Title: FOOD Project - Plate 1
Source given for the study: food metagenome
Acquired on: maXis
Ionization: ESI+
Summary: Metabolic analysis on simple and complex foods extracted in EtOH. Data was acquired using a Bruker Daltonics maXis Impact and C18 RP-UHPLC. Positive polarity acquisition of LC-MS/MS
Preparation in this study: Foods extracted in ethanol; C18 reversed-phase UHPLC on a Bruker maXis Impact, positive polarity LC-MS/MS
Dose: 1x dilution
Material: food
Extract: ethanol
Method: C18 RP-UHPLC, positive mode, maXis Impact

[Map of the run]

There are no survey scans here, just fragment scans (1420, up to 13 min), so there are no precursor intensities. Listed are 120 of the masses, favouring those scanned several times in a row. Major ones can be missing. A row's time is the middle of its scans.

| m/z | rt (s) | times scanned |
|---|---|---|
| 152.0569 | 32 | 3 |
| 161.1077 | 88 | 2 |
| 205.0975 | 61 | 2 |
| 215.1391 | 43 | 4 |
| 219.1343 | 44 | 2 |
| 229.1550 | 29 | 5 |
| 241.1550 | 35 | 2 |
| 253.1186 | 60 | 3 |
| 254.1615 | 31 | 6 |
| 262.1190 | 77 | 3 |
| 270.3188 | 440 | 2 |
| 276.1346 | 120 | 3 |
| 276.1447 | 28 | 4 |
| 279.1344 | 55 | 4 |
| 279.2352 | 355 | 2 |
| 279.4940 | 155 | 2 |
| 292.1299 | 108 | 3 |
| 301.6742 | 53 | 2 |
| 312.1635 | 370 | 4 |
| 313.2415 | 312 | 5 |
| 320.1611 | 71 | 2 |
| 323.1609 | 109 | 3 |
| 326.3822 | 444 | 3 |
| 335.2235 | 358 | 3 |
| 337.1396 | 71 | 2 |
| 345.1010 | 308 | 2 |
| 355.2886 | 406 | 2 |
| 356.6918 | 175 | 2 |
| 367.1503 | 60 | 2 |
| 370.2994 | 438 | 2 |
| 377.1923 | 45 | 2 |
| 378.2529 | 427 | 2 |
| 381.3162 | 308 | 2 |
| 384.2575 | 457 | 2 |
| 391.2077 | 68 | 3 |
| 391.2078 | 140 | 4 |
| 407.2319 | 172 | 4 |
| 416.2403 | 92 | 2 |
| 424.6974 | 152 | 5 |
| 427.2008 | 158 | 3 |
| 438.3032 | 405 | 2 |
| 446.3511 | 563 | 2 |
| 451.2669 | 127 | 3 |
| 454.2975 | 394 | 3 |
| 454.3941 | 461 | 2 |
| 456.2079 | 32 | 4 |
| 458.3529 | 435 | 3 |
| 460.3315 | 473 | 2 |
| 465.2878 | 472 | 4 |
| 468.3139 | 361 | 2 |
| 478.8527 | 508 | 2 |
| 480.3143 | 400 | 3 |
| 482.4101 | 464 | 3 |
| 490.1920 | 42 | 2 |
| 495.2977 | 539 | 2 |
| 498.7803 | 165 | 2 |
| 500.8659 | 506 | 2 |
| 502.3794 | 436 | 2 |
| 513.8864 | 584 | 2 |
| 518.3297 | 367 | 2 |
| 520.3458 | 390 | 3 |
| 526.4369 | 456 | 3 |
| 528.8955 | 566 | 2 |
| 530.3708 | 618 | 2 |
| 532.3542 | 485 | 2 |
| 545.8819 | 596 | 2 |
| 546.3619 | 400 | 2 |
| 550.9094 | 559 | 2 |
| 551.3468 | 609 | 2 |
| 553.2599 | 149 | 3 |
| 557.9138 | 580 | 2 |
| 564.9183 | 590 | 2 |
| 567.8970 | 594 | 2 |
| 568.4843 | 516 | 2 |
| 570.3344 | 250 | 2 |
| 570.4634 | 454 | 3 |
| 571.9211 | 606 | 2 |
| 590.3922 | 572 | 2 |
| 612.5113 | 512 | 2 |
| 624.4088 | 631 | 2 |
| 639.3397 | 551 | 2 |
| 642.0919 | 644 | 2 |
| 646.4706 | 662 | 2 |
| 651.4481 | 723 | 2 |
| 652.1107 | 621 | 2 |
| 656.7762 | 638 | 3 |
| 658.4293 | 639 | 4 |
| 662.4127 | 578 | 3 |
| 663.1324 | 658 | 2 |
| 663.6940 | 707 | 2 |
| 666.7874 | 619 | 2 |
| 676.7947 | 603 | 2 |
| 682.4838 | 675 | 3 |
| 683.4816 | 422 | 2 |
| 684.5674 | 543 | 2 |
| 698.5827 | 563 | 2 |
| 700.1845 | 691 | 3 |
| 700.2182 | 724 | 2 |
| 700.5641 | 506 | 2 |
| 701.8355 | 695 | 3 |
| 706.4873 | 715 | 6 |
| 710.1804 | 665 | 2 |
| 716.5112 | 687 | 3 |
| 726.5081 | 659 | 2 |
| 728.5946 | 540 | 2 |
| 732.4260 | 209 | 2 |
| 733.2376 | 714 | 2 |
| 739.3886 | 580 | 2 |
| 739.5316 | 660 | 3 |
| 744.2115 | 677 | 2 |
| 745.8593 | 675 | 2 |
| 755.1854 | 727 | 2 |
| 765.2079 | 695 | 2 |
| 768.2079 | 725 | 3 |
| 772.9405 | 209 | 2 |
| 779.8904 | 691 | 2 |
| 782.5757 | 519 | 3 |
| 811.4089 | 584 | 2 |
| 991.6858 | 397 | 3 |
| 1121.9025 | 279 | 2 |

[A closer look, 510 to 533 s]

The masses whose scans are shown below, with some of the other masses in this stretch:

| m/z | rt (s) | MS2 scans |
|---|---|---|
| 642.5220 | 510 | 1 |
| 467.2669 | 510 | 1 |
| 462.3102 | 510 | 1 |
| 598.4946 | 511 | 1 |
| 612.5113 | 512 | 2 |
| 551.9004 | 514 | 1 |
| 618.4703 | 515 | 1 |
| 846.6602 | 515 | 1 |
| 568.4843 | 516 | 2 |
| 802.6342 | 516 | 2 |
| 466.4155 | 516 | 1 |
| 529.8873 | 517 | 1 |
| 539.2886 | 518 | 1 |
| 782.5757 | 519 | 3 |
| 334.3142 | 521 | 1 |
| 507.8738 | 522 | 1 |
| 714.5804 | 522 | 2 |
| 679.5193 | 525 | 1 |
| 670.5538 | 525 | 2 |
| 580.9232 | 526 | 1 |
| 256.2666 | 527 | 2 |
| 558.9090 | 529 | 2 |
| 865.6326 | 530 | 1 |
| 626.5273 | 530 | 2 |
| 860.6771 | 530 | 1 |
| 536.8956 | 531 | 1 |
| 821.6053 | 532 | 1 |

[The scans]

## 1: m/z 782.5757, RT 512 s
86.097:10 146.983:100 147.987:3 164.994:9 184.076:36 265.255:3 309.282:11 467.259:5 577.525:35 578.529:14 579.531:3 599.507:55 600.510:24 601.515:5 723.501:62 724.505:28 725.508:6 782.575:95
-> Ion C42H82NNaO8P+, likely [M+Na]+ of C42H82NO8P; structure open. (p = 0.96).
Fragment ions:
- 782.575 = C42H82NNaO8P+ precursor
- 723.501 = C39H73NaO8P+
- 577.525 = C37H69O4+
- 184.076 = C12H10NO+
- 86.097 = C5H12N+

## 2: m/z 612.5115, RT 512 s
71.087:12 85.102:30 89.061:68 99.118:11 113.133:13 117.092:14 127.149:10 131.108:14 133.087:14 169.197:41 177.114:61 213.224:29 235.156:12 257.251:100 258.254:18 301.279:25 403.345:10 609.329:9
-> Ion formula C32H70NO9+; adduct and structure open. (p = 0.95).
Fragment ions:
- 235.156 = C11H23O5+
- 131.108 = C7H15O2+
- 127.149 = C9H19+
- 117.092 = C6H13O2+
- 113.133 = C8H17+
- 99.118 = C7H15+
- 85.102 = C6H13+
- 71.087 = C5H11+

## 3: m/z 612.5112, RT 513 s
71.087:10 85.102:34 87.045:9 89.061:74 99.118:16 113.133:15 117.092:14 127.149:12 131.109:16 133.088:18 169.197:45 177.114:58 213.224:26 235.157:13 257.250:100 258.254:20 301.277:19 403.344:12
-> Ion formula C32H70NO9+; adduct and structure open. (p = 0.97).
Fragment ions:
- 169.197 = C12H25+
- 127.149 = C9H19+
- 117.092 = C6H13O2+
- 113.133 = C8H17+
- 99.118 = C7H15+
- 87.045 = C4H7O2+
- 85.102 = C6H13+

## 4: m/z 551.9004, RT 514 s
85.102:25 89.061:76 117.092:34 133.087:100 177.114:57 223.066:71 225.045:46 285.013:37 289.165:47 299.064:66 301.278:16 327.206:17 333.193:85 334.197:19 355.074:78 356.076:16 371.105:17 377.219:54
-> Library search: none. No confident formula. By mass alone: 117.092 C6H13O2+, 89.061 C4H9O2+, 85.102 C6H13+.

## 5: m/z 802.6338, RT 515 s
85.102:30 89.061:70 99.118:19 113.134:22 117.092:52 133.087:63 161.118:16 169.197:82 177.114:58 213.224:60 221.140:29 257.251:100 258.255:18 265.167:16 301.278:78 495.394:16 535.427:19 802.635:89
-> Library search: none. No confident formula. By mass alone: 117.092 C6H13O2+, 113.134 C8H17+, 99.118 C7H15+, 89.061 C4H9O2+, 85.102 C6H13+.

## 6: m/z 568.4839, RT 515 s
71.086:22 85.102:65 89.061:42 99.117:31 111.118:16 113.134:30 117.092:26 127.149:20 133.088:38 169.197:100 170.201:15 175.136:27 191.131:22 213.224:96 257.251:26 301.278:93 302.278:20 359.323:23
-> Ion formula C30H66NO8+; adduct and structure open. (p = 0.99).
Fragment ions:
- 127.149 = C9H19+
- 117.092 = C6H13O2+
- 113.134 = C8H17+
- 111.118 = C8H15+
- 99.117 = C7H15+
- 85.102 = C6H13+
- 71.086 = C5H11+

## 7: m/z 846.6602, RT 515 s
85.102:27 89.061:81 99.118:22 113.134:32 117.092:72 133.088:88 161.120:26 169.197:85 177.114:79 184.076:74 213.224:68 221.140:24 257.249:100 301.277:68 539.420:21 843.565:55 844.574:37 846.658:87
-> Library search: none. No confident formula. By mass alone: 117.092 C6H13O2+, 113.134 C8H17+, 99.118 C7H15+, 89.061 C4H9O2+, 85.102 C6H13+.

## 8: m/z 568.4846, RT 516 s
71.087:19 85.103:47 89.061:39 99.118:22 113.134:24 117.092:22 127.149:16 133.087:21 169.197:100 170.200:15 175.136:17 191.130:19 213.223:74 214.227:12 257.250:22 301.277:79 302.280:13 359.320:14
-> Ion formula C30H66NO8+; adduct and structure open. (p = 0.99).
Fragment ions:
- 257.250 = C16H33O2+
- 213.223 = C14H29O+
- 127.149 = C9H19+
- 117.092 = C6H13O2+
- 113.134 = C8H17+
- 99.118 = C7H15+
- 85.103 = C6H13+

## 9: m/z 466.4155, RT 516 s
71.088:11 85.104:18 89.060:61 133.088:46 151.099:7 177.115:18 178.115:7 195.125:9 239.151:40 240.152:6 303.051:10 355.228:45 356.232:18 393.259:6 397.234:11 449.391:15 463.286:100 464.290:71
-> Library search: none. No confident formula. Precursor loses NH3 to 449.391. By mass alone: 89.060 C4H9O2+.

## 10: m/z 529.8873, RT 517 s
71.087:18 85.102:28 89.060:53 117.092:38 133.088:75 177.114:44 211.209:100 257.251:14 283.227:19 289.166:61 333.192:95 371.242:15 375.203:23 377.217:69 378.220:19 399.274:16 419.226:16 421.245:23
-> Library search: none. No confident formula. By mass alone: 117.092 C6H13O2+, 89.060 C4H9O2+, 85.102 C6H13+.

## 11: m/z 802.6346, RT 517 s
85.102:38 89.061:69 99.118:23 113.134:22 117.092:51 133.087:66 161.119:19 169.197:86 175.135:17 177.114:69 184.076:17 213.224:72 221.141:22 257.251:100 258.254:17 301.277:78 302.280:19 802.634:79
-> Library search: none. No confident formula. By mass alone: 117.092 C6H13O2+, 113.134 C8H17+, 99.118 C7H15+, 89.061 C4H9O2+, 85.102 C6H13+.

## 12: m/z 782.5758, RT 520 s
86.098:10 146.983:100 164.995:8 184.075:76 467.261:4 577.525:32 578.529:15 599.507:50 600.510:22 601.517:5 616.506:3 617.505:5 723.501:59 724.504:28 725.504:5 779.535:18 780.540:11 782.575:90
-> Ion C42H82NNaO8P+, likely [M+Na]+ of C42H82NO8P; structure open. (p = 0.96).
Fragment ions:
- 782.575 = C42H82NNaO8P+ precursor
- 723.501 = C39H73NaO8P+
- 577.525 = C37H69O4+
- 184.075 = C12H10NO+
- 86.098 = C5H12N+

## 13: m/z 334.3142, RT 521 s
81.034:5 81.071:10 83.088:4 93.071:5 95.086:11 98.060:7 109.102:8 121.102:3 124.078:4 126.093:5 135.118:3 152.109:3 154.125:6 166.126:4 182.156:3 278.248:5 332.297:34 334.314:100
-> Ion formula C22H40NO+; adduct and structure open.

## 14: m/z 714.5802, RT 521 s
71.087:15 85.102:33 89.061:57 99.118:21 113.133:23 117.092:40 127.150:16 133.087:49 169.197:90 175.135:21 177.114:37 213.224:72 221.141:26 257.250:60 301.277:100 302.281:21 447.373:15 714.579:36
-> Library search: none. No confident formula. By mass alone: 117.092 C6H13O2+, 113.133 C8H17+, 99.118 C7H15+, 89.061 C4H9O2+, 85.102 C6H13+, 71.087 C5H11+.

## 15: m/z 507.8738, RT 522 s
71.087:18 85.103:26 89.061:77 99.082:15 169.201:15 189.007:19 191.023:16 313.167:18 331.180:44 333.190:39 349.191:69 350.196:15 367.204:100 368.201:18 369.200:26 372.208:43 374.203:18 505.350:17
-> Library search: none. No confident formula. By mass alone: 99.082 C6H11O+, 89.061 C4H9O2+, 85.103 C6H13+, 71.087 C5H11+.

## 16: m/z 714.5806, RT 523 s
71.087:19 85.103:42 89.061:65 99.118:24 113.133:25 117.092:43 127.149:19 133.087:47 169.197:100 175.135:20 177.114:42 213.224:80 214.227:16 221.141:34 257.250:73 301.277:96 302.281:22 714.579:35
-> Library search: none. No confident formula. By mass alone: 127.149 C9H19+, 117.092 C6H13O2+, 113.133 C8H17+, 99.118 C7H15+, 89.061 C4H9O2+, 85.103 C6H13+, 71.087 C5H11+.

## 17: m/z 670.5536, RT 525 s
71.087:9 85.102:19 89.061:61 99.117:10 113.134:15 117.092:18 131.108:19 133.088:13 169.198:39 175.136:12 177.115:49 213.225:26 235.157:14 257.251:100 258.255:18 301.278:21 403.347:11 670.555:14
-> Ion formula C35H76NO10+; adduct and structure open. (p = 0.95).
Fragment ions:
- 670.555 = C35H76NO10+ precursor
- 131.108 = C7H15O2+
- 117.092 = C6H13O2+
- 113.134 = C8H17+
- 99.117 = C7H15+
- 85.102 = C6H13+

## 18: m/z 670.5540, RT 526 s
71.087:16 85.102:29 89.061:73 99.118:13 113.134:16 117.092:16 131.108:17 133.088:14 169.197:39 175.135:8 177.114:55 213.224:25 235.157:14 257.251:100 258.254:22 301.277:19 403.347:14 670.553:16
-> Ion formula C35H76NO10+; adduct and structure open. (p = 0.95). Likely class: Organooxygen compounds.
Fragment ions:
- 670.553 = C35H76NO10+ precursor
- 131.108 = C7H15O2+
- 117.092 = C6H13O2+
- 113.134 = C8H17+
- 99.118 = C7H15+
- 85.102 = C6H13+
- 71.087 = C5H11+

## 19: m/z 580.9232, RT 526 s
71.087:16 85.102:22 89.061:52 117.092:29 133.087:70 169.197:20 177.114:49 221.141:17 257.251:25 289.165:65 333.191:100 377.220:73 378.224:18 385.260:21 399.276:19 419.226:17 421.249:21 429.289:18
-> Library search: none. No confident formula. By mass alone: 117.092 C6H13O2+, 85.102 C6H13+, 71.087 C5H11+.

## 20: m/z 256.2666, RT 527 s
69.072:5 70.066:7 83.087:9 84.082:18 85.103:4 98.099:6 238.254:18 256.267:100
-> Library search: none. No confident formula. By mass alone: 84.082 C5H10N+, 83.087 C6H11+, 70.066 C4H8N+.

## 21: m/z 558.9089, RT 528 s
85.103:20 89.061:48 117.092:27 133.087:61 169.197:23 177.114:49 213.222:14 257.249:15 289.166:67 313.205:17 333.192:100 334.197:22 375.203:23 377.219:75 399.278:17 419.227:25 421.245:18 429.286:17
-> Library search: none. No confident formula. By mass alone: 89.061 C4H9O2+.

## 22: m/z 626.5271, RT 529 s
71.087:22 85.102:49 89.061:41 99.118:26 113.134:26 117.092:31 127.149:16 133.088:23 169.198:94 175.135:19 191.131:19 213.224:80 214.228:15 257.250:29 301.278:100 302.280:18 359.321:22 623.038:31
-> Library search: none. No confident formula. By mass alone: 127.149 C9H19+, 117.092 C6H13O2+, 113.134 C8H17+, 99.118 C7H15+, 89.061 C4H9O2+, 85.102 C6H13+, 71.087 C5H11+.

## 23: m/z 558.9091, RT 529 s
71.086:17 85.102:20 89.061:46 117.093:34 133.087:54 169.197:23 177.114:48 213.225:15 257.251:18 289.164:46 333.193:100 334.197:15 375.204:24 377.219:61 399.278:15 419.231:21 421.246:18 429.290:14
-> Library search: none. No confident formula. By mass alone: 117.093 C6H13O2+, 89.061 C4H9O2+, 85.102 C6H13+, 71.086 C5H11+.

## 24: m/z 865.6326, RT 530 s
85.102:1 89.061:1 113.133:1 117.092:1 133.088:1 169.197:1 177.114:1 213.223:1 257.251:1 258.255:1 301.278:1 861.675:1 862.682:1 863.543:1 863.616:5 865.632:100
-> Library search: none. No confident formula. By mass alone: 117.092 C6H13O2+, 113.133 C8H17+, 89.061 C4H9O2+, 85.102 C6H13+.

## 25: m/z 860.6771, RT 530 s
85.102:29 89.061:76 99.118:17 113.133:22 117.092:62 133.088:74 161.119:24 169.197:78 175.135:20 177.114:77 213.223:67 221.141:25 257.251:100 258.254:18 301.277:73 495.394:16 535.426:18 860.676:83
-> Tentative composition C44H94NO14+. (p = 0.89).
Fragment ions:
- 860.676 = C44H94NO14+ precursor
- 495.394 = C26H55O8+
- 213.223 = C14H29O+
- 177.114 = C8H17O4+
- 133.088 = C6H13O3+
- 117.092 = C6H13O2+
- 113.133 = C8H17+
- 99.118 = C7H15+
- 89.061 = C4H9O2+
- 85.102 = C6H13+

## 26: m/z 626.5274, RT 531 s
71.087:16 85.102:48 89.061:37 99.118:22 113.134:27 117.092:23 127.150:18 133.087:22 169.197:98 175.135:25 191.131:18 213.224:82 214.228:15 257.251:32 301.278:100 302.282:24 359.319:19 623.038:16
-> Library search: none. No confident formula. By mass alone: 117.092 C6H13O2+, 113.134 C8H17+, 99.118 C7H15+, 89.061 C4H9O2+, 85.102 C6H13+, 71.087 C5H11+.

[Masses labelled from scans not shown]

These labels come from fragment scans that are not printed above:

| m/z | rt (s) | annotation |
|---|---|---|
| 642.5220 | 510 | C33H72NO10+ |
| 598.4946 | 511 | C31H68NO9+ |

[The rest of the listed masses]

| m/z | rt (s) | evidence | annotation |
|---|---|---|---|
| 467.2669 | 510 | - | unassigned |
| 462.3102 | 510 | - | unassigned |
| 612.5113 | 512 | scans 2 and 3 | C32H70NO9+ |
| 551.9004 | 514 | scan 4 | unassigned |
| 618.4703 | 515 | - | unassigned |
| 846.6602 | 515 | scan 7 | unassigned |
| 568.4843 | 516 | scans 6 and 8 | C30H66NO8+ |
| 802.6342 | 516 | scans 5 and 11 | unassigned |
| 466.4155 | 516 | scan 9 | unassigned |
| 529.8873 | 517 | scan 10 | unassigned |
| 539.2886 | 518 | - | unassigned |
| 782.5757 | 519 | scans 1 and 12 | probably C42H82NO8P [M+Na]+ |
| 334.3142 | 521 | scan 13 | probably C22H40NO+ |
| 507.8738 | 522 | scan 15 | unassigned |
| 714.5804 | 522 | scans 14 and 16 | unassigned |
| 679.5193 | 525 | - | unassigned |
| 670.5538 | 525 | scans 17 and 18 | C35H76NO10+ |
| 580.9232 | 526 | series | probably a PEG-type polymer or detergent, in a series with steps of C2H4O |
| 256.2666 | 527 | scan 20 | unassigned |
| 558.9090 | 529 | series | probably a PEG-type polymer or detergent, in a series with steps of C2H4O |
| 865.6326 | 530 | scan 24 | unassigned |
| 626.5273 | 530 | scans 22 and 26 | unassigned |
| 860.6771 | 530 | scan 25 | tentatively C44H94NO14+ |
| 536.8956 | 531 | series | probably a PEG-type polymer or detergent, in a series with steps of C2H4O |
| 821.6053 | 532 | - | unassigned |